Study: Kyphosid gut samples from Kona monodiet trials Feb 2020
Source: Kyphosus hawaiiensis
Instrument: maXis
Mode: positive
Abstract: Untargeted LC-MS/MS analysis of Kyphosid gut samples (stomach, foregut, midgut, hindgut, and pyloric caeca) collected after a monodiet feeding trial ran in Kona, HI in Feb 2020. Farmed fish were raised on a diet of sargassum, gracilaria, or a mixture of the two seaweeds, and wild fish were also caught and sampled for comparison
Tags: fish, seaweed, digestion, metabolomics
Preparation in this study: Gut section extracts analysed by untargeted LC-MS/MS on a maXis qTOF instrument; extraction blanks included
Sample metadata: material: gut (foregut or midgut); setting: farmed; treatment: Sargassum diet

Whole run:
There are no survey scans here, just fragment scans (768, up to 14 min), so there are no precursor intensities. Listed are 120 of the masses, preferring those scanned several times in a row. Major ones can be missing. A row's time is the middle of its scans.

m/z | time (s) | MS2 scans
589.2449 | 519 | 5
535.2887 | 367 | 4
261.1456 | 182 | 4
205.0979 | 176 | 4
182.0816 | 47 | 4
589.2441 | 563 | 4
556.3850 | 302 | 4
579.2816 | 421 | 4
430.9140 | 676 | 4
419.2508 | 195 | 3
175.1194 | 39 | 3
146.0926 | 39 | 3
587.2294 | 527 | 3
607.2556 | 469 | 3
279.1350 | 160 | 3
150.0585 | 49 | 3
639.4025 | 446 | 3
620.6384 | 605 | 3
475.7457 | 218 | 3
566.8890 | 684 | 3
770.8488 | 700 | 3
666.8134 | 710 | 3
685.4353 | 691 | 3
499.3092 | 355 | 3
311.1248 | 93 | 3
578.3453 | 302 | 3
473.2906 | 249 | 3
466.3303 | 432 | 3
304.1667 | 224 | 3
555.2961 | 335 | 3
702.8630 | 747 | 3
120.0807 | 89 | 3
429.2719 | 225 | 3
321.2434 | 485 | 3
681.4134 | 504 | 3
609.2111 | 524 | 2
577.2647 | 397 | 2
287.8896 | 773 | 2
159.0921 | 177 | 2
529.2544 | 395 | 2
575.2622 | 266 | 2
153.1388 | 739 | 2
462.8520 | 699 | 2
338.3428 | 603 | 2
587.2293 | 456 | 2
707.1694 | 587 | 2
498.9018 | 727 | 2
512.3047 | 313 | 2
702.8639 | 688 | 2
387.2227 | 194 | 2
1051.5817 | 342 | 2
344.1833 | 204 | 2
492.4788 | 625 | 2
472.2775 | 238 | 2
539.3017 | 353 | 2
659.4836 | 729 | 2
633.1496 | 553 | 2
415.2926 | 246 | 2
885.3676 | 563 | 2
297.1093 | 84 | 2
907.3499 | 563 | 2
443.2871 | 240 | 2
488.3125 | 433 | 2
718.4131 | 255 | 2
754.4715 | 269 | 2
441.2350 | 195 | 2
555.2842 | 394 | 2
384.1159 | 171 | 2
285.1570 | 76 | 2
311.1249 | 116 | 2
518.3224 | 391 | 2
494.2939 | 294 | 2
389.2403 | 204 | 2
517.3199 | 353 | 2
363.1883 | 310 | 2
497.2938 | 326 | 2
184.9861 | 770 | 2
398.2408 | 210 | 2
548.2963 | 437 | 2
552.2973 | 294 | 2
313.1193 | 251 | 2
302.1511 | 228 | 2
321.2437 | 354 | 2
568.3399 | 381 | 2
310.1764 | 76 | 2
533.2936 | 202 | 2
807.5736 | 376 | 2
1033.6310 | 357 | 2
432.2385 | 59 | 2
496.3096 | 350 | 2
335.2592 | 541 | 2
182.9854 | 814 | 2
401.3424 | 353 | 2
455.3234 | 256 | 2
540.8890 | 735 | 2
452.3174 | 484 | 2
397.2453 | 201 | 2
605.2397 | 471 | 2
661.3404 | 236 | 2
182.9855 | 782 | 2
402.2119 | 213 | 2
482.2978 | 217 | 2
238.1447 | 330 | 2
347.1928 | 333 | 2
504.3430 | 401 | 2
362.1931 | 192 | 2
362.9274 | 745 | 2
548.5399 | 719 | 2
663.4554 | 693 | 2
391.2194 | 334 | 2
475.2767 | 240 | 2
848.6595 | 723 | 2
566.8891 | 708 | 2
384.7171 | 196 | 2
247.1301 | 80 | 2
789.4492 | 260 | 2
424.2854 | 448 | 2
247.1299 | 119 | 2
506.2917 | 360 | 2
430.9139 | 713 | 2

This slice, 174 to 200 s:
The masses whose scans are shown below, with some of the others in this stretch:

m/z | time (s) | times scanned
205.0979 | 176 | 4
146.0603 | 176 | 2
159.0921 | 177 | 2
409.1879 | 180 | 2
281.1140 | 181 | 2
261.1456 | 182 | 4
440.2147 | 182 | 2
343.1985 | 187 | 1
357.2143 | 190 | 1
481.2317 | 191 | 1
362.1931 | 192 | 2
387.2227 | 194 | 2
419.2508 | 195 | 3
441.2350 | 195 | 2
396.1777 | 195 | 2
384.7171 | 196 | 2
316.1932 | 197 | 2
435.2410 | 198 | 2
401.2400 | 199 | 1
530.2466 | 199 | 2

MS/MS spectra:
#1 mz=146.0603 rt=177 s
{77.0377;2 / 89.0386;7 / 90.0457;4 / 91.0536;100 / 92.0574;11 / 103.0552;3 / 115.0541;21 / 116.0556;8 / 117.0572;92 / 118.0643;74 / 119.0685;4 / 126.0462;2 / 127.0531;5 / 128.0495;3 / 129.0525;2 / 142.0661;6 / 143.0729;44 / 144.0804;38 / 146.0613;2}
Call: The ion is C9H8NO+. Likely class: Indoles and derivatives. Possibly formed in the source.
Annotated peaks:
- 89.0386 C7H5+ (loss of C2H3NO)
- 91.0536 C7H7+ (loss of C2HNO)
- 117.0572 C8H7N+•
- 118.0643 C8H8N+ (loss of CO)
- 146.0613 C9H8NO+ (precursor)

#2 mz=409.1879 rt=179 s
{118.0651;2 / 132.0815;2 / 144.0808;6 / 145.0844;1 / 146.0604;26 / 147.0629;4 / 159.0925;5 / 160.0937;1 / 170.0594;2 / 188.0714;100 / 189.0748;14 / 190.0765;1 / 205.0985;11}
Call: The ion is C22H25N4O4+. Likely class: Indoles and derivatives.
Annotated peaks:
- 144.0808 C10H10N+
- 146.0604 C9H8NO+
- 159.0925 C10H11N2+
- 188.0714 C11H10NO2+

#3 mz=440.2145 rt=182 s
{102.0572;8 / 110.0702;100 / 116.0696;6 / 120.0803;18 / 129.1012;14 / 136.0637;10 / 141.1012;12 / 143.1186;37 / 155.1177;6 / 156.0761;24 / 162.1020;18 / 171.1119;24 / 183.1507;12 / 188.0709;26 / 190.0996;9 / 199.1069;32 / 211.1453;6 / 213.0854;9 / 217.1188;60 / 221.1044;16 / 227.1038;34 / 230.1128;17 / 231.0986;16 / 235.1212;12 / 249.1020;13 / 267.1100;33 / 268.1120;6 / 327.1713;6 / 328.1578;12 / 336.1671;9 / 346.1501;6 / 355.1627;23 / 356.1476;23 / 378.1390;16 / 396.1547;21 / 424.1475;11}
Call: By mass alone: 162.1020 C9H12N3+, 156.0761 C6H10N3O2+, 143.1186 C7H15N2O+, 120.0803 C8H10N+, 116.0696 C5H10NO2+.

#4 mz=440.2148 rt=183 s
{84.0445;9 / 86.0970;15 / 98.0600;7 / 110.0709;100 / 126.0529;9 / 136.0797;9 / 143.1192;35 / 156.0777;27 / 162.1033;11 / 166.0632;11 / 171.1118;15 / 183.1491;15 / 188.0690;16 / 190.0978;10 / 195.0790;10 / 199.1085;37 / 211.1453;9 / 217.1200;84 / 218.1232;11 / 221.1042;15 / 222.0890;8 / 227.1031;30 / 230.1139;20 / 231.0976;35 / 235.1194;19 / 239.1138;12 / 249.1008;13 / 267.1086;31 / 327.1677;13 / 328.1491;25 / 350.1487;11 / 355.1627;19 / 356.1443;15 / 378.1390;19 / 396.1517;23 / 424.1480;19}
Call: By mass alone: 110.0709 C5H8N3+, 86.0970 C5H12N+, 84.0445 C4H6NO+.

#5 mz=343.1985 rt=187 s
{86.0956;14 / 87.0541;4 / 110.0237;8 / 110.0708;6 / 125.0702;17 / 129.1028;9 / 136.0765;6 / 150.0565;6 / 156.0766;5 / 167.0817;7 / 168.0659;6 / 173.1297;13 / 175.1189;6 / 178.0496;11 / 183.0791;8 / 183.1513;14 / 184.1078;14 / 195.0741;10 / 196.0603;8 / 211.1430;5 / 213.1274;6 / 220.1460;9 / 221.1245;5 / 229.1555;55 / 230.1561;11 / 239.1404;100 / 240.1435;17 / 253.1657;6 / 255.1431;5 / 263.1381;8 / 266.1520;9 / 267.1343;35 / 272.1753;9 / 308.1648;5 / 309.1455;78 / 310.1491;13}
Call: Likely formula C15H26N4O5 ([M+H]+, ion C15H27N4O5+).
Annotated peaks:
- 86.0956 C5H12N+
- 110.0237 C5H4NO2+
- 110.0708 C5H8N3+
- 125.0702 C6H9N2O+
- 129.1028 C6H13N2O+
- 136.0765 C8H10NO+
- 156.0766 C6H10N3O2+
- 167.0817 C8H11N2O2+
- 168.0659 C8H10NO3+
- 175.1189 C6H15N4O2+
- 178.0496 C9H8NO3+
- 184.1078 C8H14N3O2+
- 196.0603 C9H10NO4+
- 211.1430 C11H19N2O2+
- 221.1245 C7H17N4O4+
- 229.1555 C11H21N2O3+
- 239.1404 C12H19N2O3+
- 253.1657 C12H21N4O2+ (loss of C3H6O3)
- 263.1381 C14H19N2O3+
- 267.1343 C13H19N2O4+ (loss of C2H8N2O)

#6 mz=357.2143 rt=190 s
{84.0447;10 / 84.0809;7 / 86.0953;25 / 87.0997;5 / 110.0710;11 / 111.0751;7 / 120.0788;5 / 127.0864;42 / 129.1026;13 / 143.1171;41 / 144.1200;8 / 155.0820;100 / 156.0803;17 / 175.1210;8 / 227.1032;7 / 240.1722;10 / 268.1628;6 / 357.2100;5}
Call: Likely formula C16H28N4O5 ([M+H]+, ion C16H29N4O5+).
Annotated peaks:
- 84.0447 C4H6NO+
- 84.0809 C5H10N+
- 110.0710 C5H8N3+
- 127.0864 C6H11N2O+
- 129.1026 C6H13N2O+
- 143.1171 C7H15N2O+
- 155.0820 C7H11N2O2+
- 156.0803 C11H10N+
- 227.1032 C10H15N2O4+
- 357.2100 C16H29N4O5+ (precursor)
Structure candidates for C16H28N4O5 [M+H]+, most likely first:
- CC(C)CC(NC(=O)CNC(=O)C1CCCN1)C(=O)NC(C)C(=O)O (in silico) 0.09
- CCC(C)C(NC(=O)CNC(=O)C1CCCN1)C(=O)NC(C)C(=O)O (in silico) 0.08
- none of these 0.83

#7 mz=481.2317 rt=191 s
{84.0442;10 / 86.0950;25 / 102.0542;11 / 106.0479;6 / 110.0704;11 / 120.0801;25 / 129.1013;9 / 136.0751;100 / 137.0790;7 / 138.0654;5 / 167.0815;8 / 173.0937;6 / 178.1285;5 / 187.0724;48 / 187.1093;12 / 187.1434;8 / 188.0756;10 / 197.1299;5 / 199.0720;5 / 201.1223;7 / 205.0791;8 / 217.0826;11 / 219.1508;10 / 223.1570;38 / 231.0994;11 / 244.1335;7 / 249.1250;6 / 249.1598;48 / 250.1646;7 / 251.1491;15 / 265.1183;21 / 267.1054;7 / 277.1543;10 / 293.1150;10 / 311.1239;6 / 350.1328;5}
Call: Likely formula C22H32N4O8 ([M+H]+, ion C22H33N4O8+).
Annotated peaks:
- 84.0442 C4H6NO+
- 102.0542 C4H8NO2+
- 110.0704 C5H8N3+
- 120.0801 C8H10N+
- 129.1013 C6H13N2O+
- 136.0751 C8H10NO+
- 138.0654 C6H8N3O+
- 167.0815 C8H11N2O2+
- 187.0724 C7H11N2O4+
- 187.1093 C11H13N3+•
- 187.1434 C9H19N2O2+
- 199.0720 C8H11N2O4+
- 201.1223 C9H17N2O3+
- 217.0826 C8H13N2O5+
- 223.1570 C13H21NO2+•
- 231.0994 C12H13N3O2+•
- 244.1335 C15H18NO2+
- 249.1598 C14H21N2O2+
- 265.1183 C13H17N2O4+
- 277.1543 C15H21N2O3+
- 311.1239 C14H19N2O6+
- 350.1328 C16H20N3O6+

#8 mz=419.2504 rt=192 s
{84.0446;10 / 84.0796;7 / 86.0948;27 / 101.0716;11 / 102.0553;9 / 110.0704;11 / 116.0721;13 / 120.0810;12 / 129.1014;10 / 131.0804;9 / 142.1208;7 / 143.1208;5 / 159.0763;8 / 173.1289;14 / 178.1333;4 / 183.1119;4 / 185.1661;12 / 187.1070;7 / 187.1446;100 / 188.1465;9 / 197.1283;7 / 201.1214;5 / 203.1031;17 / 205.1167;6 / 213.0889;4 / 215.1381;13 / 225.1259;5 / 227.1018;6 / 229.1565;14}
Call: Likely formula C18H34N4O7 ([M+H]+, ion C18H35N4O7+). A better scan would help confirm this.
Annotated peaks:
- 84.0446 C4H6NO+
- 101.0716 C4H9N2O+
- 102.0553 C4H8NO2+
- 110.0704 C5H8N3+
- 120.0810 C8H10N+
- 129.1014 C6H13N2O+
- 159.0763 C6H11N2O3+
- 173.1289 C8H17N2O2+
- 178.1333 C10H16N3+
- 183.1119 C9H15N2O2+
- 187.1070 C8H15N2O3+
- 187.1446 C9H19N2O2+
- 197.1283 C10H17N2O2+
- 203.1031 C8H15N2O4+
- 215.1381 C10H19N2O3+
- 227.1018 C10H15N2O4+
- 229.1565 C14H19N3+•

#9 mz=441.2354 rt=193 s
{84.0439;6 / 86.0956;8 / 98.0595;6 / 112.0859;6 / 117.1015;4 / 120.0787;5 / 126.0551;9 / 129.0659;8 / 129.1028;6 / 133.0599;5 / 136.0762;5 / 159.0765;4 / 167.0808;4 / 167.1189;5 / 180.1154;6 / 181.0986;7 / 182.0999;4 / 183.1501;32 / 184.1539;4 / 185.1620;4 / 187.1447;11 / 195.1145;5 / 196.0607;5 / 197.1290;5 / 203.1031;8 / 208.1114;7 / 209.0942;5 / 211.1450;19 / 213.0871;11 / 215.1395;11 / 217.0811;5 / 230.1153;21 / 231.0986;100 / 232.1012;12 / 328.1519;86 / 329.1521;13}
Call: Appears at about the same time as scan 8, and together they fit one molecule, C18H34N4O7, as [M+H]+ there and [M+Na]+ here. Going by this scan only: Likely formula C20H32N4O7 ([M+H]+, ion C20H33N4O7+).
Annotated peaks:
- 84.0439 C4H6NO+
- 86.0956 C5H12N+
- 98.0595 C5H8NO+
- 117.1015 C5H13N2O+
- 126.0551 C6H8NO2+
- 129.0659 C5H9N2O2+
- 129.1028 C6H13N2O+
- 133.0599 C4H9N2O3+
- 136.0762 C8H10NO+
- 159.0765 C6H11N2O3+
- 167.0808 C8H11N2O2+
- 167.1189 C9H15N2O+
- 183.1501 C10H19N2O+
- 187.1447 C9H19N2O2+
- 196.0607 C9H10NO4+
- 197.1290 C10H17N2O2+
- 203.1031 C8H15N2O4+
- 208.1114 C15H14N+
- 211.1450 C11H19N2O2+
- 213.0871 C9H13N2O4+
- 215.1395 C10H19N2O3+
- 217.0811 C8H13N2O5+
- 231.0986 C9H15N2O5+
Structure candidates for C20H32N4O7 [M+H]+, most likely first:
- CCC(C)C(N)C(=O)N1CCCC1C(=O)N1CCCC1C(=O)NC(CC(=O)O)C(=O)O (in silico) 0.08
- CC(C)CC(N)C(=O)N1CCCC1C(=O)N1CCCC1C(=O)NC(CC(=O)O)C(=O)O (in silico) 0.07
- none of these 0.85

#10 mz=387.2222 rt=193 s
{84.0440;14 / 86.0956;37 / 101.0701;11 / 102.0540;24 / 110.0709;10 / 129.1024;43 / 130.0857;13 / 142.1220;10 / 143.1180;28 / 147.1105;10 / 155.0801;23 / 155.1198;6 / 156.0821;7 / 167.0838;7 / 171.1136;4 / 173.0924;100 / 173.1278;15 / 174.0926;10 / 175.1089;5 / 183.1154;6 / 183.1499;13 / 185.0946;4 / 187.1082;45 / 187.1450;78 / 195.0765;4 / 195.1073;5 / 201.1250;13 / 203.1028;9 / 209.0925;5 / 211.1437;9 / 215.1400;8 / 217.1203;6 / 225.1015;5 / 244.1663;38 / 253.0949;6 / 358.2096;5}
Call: By mass alone: 110.0709 C5H8N3+, 102.0540 C4H8NO2+, 101.0701 C4H9N2O+, 86.0956 C5H12N+, 84.0440 C4H6NO+.

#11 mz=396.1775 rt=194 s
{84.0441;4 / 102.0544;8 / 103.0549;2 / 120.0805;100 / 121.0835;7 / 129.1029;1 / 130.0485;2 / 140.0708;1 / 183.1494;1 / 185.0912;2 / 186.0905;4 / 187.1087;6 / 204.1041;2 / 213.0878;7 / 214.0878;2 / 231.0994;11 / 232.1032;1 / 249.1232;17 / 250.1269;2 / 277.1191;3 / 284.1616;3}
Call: [M+H]+ of C18H25N3O7; a weak lead is Phe-Glu-Thr, CC(O)C(NC(=O)C(CCC(=O)O)NC(=O)C(N)Cc1ccccc1)C(=O)O or something close to it.
Annotated peaks:
- 102.0544 C4H8NO2+
- 120.0805 C8H10N+
- 186.0905 C12H12NO+
- 187.1087 C8H15N2O3+
- 213.0878 C9H13N2O4+
- 231.0994 C12H13N3O2+•
- 249.1232 C13H17N2O3+
Structure candidates for C18H25N3O7 [M+H]+, most likely first:
- Phe-Glu-Thr, CC(O)C(NC(=O)C(CCC(=O)O)NC(=O)C(N)Cc1ccccc1)C(=O)O 0.40
- Glu-Phe-Thr, CC(O)C(NC(=O)C(Cc1ccccc1)NC(=O)C(N)CCC(=O)O)C(=O)O 0.20
- none of these 0.40

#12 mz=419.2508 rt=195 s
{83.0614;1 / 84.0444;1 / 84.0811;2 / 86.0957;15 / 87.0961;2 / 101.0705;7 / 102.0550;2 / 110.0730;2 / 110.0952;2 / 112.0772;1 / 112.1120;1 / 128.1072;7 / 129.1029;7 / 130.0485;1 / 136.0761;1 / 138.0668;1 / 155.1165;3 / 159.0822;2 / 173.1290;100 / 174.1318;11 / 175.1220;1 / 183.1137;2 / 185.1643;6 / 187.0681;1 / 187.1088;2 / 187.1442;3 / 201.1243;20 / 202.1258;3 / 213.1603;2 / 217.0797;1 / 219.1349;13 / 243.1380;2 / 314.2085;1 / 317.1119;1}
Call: Likely formula C18H34N4O7 ([M+H]+, ion C18H35N4O7+).
Annotated peaks:
- 86.0957 C5H12N+
- 101.0705 C4H9N2O+
- 128.1072 C7H14NO+
- 129.1029 C6H13N2O+
- 173.1290 C8H17N2O2+
- 185.1643 C10H21N2O+
- 201.1243 C9H17N2O3+
- 219.1349 C9H19N2O4+

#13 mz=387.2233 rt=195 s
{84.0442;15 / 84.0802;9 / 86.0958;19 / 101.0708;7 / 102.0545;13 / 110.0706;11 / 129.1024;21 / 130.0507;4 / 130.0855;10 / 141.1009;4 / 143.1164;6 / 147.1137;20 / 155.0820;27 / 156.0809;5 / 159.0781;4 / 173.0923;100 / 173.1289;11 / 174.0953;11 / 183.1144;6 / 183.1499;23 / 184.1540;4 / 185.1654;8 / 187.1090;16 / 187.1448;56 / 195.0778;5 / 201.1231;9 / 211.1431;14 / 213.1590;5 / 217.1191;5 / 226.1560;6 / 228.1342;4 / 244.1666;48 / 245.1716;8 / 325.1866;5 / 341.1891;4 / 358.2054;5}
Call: Likely formula C17H30N4O6 ([M+H]+, ion C17H31N4O6+). A better scan would help confirm this.
Annotated peaks:
- 84.0442 C4H6NO+
- 84.0802 C5H10N+
- 86.0958 C5H12N+
- 101.0708 C4H9N2O+
- 102.0545 C4H8NO2+
- 110.0706 C5H8N3+
- 129.1024 C6H13N2O+
- 130.0855 C6H12NO2+
- 147.1137 C6H15N2O2+
- 155.0820 C7H11N2O2+
- 156.0809 C11H10N+
- 173.0923 C7H13N2O3+
- 173.1289 C8H17N2O2+
- 183.1499 C10H19N2O+
- 185.1654 C10H21N2O+
- 187.1448 C9H19N2O2+
- 201.1231 C9H17N2O3+
- 211.1431 C11H19N2O2+
- 213.1590 C11H21N2O2+
- 217.1191 C9H17N2O4+
- 228.1342 C10H18N3O3+
- 325.1866 C15H25N4O4+ (loss of C2H6O2)

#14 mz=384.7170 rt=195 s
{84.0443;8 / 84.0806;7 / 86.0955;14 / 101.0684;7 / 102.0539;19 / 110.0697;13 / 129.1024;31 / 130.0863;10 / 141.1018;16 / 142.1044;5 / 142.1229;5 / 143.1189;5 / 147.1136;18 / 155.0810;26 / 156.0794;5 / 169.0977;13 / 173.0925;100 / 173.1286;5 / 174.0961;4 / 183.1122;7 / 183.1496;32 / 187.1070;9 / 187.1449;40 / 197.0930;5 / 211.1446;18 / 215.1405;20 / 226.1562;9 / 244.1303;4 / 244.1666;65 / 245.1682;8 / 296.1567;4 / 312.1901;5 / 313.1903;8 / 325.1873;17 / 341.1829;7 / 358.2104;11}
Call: By mass alone: 129.1024 C6H13N2O+, 86.0955 C5H12N+, 84.0806 C5H10N+, 84.0443 C4H6NO+.

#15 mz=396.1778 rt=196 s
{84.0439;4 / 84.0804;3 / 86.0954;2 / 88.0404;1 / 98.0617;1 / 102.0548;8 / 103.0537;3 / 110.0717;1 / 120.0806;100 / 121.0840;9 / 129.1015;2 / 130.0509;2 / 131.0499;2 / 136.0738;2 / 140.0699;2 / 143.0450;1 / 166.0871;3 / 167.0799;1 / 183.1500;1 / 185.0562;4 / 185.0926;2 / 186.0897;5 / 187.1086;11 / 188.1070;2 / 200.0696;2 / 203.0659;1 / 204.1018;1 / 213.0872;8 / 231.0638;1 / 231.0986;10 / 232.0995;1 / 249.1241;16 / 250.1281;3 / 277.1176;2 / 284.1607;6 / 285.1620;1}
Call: [M+H]+ of C18H25N3O7; a weak lead is Phe-Glu-Thr, CC(O)C(NC(=O)C(CCC(=O)O)NC(=O)C(N)Cc1ccccc1)C(=O)O or something close to it.
Annotated peaks:
- 102.0548 C4H8NO2+
- 120.0806 C8H10N+
- 185.0562 C7H9N2O4+
- 187.1086 C8H15N2O3+
- 213.0872 C9H13N2O4+
- 231.0986 C9H15N2O5+
- 249.1241 C13H17N2O3+
- 284.1607 C13H22N3O4+
Structure candidates for C18H25N3O7 [M+H]+, most likely first:
- Phe-Glu-Thr, CC(O)C(NC(=O)C(CCC(=O)O)NC(=O)C(N)Cc1ccccc1)C(=O)O 0.40
- Glu-Phe-Thr, CC(O)C(NC(=O)C(Cc1ccccc1)NC(=O)C(N)CCC(=O)O)C(=O)O 0.20
- none of these 0.40

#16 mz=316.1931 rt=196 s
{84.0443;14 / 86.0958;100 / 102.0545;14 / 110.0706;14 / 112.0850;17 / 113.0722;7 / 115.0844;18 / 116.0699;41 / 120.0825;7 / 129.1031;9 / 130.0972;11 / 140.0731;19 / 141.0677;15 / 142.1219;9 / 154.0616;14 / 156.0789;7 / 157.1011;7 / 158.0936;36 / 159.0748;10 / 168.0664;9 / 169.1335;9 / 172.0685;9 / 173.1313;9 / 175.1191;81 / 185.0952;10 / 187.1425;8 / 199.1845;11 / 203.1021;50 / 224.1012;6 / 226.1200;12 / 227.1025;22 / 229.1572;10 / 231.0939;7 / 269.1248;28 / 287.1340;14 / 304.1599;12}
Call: By mass alone: 168.0664 C8H10NO3+, 116.0699 C5H10NO2+, 110.0706 C5H8N3+, 102.0545 C4H8NO2+, 86.0958 C5H12N+, 84.0443 C4H6NO+.

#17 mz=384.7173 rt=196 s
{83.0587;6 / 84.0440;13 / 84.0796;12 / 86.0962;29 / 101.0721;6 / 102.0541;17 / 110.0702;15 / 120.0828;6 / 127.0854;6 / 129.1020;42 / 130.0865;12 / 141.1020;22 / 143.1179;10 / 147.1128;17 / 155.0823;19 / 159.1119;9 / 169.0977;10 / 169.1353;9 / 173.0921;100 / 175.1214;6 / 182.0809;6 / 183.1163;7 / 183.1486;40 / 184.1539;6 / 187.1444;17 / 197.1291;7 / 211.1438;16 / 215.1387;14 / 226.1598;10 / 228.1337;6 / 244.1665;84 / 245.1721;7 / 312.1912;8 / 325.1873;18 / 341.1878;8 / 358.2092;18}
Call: By mass alone: 147.1128 C6H15N2O2+, 130.0865 C6H12NO2+, 102.0541 C4H8NO2+, 86.0962 C5H12N+, 84.0440 C4H6NO+.

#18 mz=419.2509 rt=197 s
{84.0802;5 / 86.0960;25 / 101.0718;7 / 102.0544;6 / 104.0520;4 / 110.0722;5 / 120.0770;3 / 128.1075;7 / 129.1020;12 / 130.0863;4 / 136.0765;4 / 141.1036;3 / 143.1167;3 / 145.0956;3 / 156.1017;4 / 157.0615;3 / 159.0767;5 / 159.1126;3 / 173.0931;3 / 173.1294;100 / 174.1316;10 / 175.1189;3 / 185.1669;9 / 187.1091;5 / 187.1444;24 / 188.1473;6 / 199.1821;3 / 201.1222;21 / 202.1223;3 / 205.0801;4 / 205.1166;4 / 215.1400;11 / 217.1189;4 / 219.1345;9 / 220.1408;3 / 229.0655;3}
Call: Likely formula C18H34N4O7 ([M+H]+, ion C18H35N4O7+).
Annotated peaks:
- 84.0802 C5H10N+
- 86.0960 C5H12N+
- 101.0718 C4H9N2O+
- 102.0544 C4H8NO2+
- 128.1075 C7H14NO+
- 129.1020 C6H13N2O+
- 130.0863 C6H12NO2+
- 159.0767 C6H11N2O3+
- 173.1294 C8H17N2O2+
- 187.1444 C9H19N2O2+
- 201.1222 C9H17N2O3+
- 215.1400 C10H19N2O3+
- 219.1345 C9H19N2O4+

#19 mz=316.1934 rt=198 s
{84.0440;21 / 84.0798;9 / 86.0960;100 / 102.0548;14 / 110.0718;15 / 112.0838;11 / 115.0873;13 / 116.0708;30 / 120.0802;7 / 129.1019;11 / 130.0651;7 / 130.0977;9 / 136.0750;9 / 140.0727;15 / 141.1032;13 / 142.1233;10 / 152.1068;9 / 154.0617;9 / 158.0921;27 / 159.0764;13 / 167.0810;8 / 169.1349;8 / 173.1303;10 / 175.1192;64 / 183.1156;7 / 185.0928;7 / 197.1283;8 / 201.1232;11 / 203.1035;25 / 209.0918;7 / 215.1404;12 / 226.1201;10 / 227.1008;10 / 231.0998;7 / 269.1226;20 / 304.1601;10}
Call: Formula candidates: C19H26NO3+, score 0.20. By mass alone: 142.1233 C8H16NO+, 116.0708 C5H10NO2+, 115.0873 C5H11N2O+, 102.0548 C4H8NO2+, 86.0960 C5H12N+, 84.0798 C5H10N+, 84.0440 C4H6NO+.

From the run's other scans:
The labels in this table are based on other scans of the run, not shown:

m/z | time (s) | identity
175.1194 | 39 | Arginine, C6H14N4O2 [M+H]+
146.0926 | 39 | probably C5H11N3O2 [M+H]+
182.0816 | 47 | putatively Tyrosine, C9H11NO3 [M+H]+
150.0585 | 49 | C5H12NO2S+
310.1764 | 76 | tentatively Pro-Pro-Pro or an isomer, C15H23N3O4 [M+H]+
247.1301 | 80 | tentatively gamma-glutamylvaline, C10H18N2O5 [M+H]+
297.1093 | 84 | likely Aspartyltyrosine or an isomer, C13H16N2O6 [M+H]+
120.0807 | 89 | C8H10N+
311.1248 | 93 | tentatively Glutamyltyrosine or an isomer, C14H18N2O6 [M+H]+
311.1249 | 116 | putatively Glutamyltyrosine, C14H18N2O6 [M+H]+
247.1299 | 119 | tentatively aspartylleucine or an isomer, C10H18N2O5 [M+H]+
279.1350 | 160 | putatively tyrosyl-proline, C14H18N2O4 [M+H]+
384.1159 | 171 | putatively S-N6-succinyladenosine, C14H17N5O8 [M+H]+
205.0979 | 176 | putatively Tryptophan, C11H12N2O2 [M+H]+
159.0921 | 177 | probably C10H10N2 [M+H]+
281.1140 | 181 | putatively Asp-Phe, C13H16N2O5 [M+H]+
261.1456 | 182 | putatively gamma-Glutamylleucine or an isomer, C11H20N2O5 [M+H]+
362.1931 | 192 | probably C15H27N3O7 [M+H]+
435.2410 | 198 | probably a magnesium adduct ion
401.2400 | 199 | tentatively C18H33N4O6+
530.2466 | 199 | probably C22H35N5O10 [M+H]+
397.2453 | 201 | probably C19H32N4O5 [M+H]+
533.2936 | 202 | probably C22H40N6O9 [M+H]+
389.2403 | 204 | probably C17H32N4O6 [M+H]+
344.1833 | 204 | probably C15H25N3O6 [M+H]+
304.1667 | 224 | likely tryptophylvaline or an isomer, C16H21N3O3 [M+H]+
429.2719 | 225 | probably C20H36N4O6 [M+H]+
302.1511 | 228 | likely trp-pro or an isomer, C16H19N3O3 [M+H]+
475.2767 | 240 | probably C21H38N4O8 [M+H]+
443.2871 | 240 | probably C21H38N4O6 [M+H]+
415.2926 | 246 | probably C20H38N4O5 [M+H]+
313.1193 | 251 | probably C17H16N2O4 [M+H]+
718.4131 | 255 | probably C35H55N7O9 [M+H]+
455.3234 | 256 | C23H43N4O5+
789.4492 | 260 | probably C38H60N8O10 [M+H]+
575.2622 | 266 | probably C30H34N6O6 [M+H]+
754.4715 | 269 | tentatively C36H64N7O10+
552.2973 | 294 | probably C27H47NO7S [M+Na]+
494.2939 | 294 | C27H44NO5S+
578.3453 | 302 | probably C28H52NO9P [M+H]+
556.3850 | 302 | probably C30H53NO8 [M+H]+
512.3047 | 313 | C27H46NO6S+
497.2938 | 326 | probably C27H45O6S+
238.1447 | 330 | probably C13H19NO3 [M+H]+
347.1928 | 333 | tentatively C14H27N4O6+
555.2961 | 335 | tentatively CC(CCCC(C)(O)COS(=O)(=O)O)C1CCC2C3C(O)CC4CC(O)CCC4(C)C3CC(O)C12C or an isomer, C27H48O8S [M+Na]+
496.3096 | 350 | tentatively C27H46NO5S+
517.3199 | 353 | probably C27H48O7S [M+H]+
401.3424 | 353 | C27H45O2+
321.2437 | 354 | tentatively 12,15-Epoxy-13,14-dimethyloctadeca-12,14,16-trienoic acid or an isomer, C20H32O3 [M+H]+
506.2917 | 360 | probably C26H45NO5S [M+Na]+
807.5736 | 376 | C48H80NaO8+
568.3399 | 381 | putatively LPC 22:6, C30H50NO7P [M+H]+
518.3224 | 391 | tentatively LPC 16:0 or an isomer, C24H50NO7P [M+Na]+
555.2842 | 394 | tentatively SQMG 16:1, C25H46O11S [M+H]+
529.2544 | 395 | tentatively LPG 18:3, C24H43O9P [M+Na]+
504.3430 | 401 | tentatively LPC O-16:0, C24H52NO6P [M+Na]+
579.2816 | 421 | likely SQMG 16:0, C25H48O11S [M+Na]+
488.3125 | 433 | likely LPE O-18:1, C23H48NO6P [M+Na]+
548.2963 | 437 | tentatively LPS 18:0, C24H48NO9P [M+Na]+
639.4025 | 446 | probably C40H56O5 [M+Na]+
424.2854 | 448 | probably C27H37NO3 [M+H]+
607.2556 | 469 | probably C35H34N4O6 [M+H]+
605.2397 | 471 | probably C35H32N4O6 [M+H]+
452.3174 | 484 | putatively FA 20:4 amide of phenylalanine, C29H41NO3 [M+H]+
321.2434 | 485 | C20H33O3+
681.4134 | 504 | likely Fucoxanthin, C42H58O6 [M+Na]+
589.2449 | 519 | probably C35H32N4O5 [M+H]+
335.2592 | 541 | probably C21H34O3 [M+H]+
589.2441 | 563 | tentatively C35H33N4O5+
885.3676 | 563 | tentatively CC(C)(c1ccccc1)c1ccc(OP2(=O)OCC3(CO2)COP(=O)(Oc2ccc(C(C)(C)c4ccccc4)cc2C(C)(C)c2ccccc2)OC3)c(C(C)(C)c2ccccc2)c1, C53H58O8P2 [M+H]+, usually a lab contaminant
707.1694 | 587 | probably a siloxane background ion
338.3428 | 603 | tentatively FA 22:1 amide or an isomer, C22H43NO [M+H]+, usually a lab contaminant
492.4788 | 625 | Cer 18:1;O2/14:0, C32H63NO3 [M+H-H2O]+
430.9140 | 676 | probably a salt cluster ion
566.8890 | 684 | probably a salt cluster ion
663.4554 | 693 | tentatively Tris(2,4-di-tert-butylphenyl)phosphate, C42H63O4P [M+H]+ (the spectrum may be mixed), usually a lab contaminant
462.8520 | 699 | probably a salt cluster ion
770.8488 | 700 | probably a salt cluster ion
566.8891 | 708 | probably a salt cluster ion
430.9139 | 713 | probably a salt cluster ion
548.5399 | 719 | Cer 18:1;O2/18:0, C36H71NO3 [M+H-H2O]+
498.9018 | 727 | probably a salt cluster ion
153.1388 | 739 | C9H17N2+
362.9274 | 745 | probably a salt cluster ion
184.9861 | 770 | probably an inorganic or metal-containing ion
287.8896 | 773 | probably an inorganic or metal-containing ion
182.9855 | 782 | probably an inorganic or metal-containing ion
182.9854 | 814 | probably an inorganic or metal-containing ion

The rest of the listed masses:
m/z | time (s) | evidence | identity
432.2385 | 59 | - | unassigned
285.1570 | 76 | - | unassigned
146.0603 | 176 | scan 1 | C9H8NO+
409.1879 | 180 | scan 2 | C22H25N4O4+
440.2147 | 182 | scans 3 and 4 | unassigned
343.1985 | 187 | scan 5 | probably C15H26N4O5 [M+H]+
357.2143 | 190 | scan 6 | probably C16H28N4O5 [M+H]+
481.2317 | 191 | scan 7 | probably C22H32N4O8 [M+H]+
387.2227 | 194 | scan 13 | probably C17H30N4O6 [M+H]+
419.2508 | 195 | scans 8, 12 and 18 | probably C18H34N4O7 [M+H]+
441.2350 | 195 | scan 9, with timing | probably C20H32N4O7 [M+H]+, though it may just be [M+Na]+ of the molecule that gives 419.2508 (C18H34N4O7)
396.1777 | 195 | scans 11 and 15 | tentatively Phe-Glu-Thr or an isomer, C18H25N3O7 [M+H]+
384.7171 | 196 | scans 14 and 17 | unassigned
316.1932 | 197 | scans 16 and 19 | unassigned
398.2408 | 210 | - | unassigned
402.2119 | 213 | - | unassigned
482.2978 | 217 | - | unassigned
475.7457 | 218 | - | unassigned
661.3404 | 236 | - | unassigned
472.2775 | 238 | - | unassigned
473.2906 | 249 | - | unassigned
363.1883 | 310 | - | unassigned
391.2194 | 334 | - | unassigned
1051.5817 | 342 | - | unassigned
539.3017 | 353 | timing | probably [M+Na]+ of the molecule that gives 517.3199 (C27H48O7S)
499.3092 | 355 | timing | probably [M+H-H2O]+ of the molecule that gives 517.3199 (C27H48O7S)
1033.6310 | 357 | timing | probably [2M+H]+ of the molecule that gives 517.3199 (C27H48O7S)
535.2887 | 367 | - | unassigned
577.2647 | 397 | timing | probably [M+Na]+ of the molecule that gives 555.2842 (tentatively SQMG 16:1)
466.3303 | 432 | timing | probably [M+H]+ of the molecule that gives 488.3125 (likely LPE O-18:1)
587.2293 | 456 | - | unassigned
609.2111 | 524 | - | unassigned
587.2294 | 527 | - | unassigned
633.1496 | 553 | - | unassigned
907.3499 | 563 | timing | probably [M+Na]+ of the molecule that gives 885.3676 (C53H58O8P2), usually a lab contaminant
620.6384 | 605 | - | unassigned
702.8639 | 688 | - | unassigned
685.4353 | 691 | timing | probably [M+Na]+ of the molecule that gives 663.4554 (tentatively Tris(2,4-di-tert-butylphenyl)phosphate), usually a lab contaminant
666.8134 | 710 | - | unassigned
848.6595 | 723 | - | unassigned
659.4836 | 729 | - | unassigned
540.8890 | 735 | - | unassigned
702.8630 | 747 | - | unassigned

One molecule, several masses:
- At 353 s, 4 masses probably come from one molecule, C27H48O7S: 517.3199 [M+H]+, 539.3017 [M+Na]+, 499.3092 [M+H-H2O]+ and 1033.6310 [2M+H]+.
- At 394 s, 2 masses probably come from one molecule, tentatively SQMG 16:1 (C25H46O11S): 555.2842 [M+H]+ and 577.2647 [M+Na]+.
- At 433 s, 2 masses probably come from one molecule, likely LPE O-18:1 (C23H48NO6P): 488.3125 [M+Na]+ and 466.3303 [M+H]+.
- At 563 s, 2 masses probably come from one molecule, tentatively CC(C)(c1ccccc1)c1ccc(OP2(=O)OCC3(CO2)COP(=O)(Oc2ccc(C(C)(C)c4ccccc4)cc2C(C)(C)c2ccccc2)OC3)c(C(C)(C)c2ccccc2)c1 (C53H58O8P2), usually a lab contaminant: 885.3676 [M+H]+ and 907.3499 [M+Na]+.
- At 693 s, 2 masses probably come from one molecule, tentatively Tris(2,4-di-tert-butylphenyl)phosphate (C42H63O4P), usually a lab contaminant: 663.4554 [M+H]+ and 685.4353 [M+Na]+.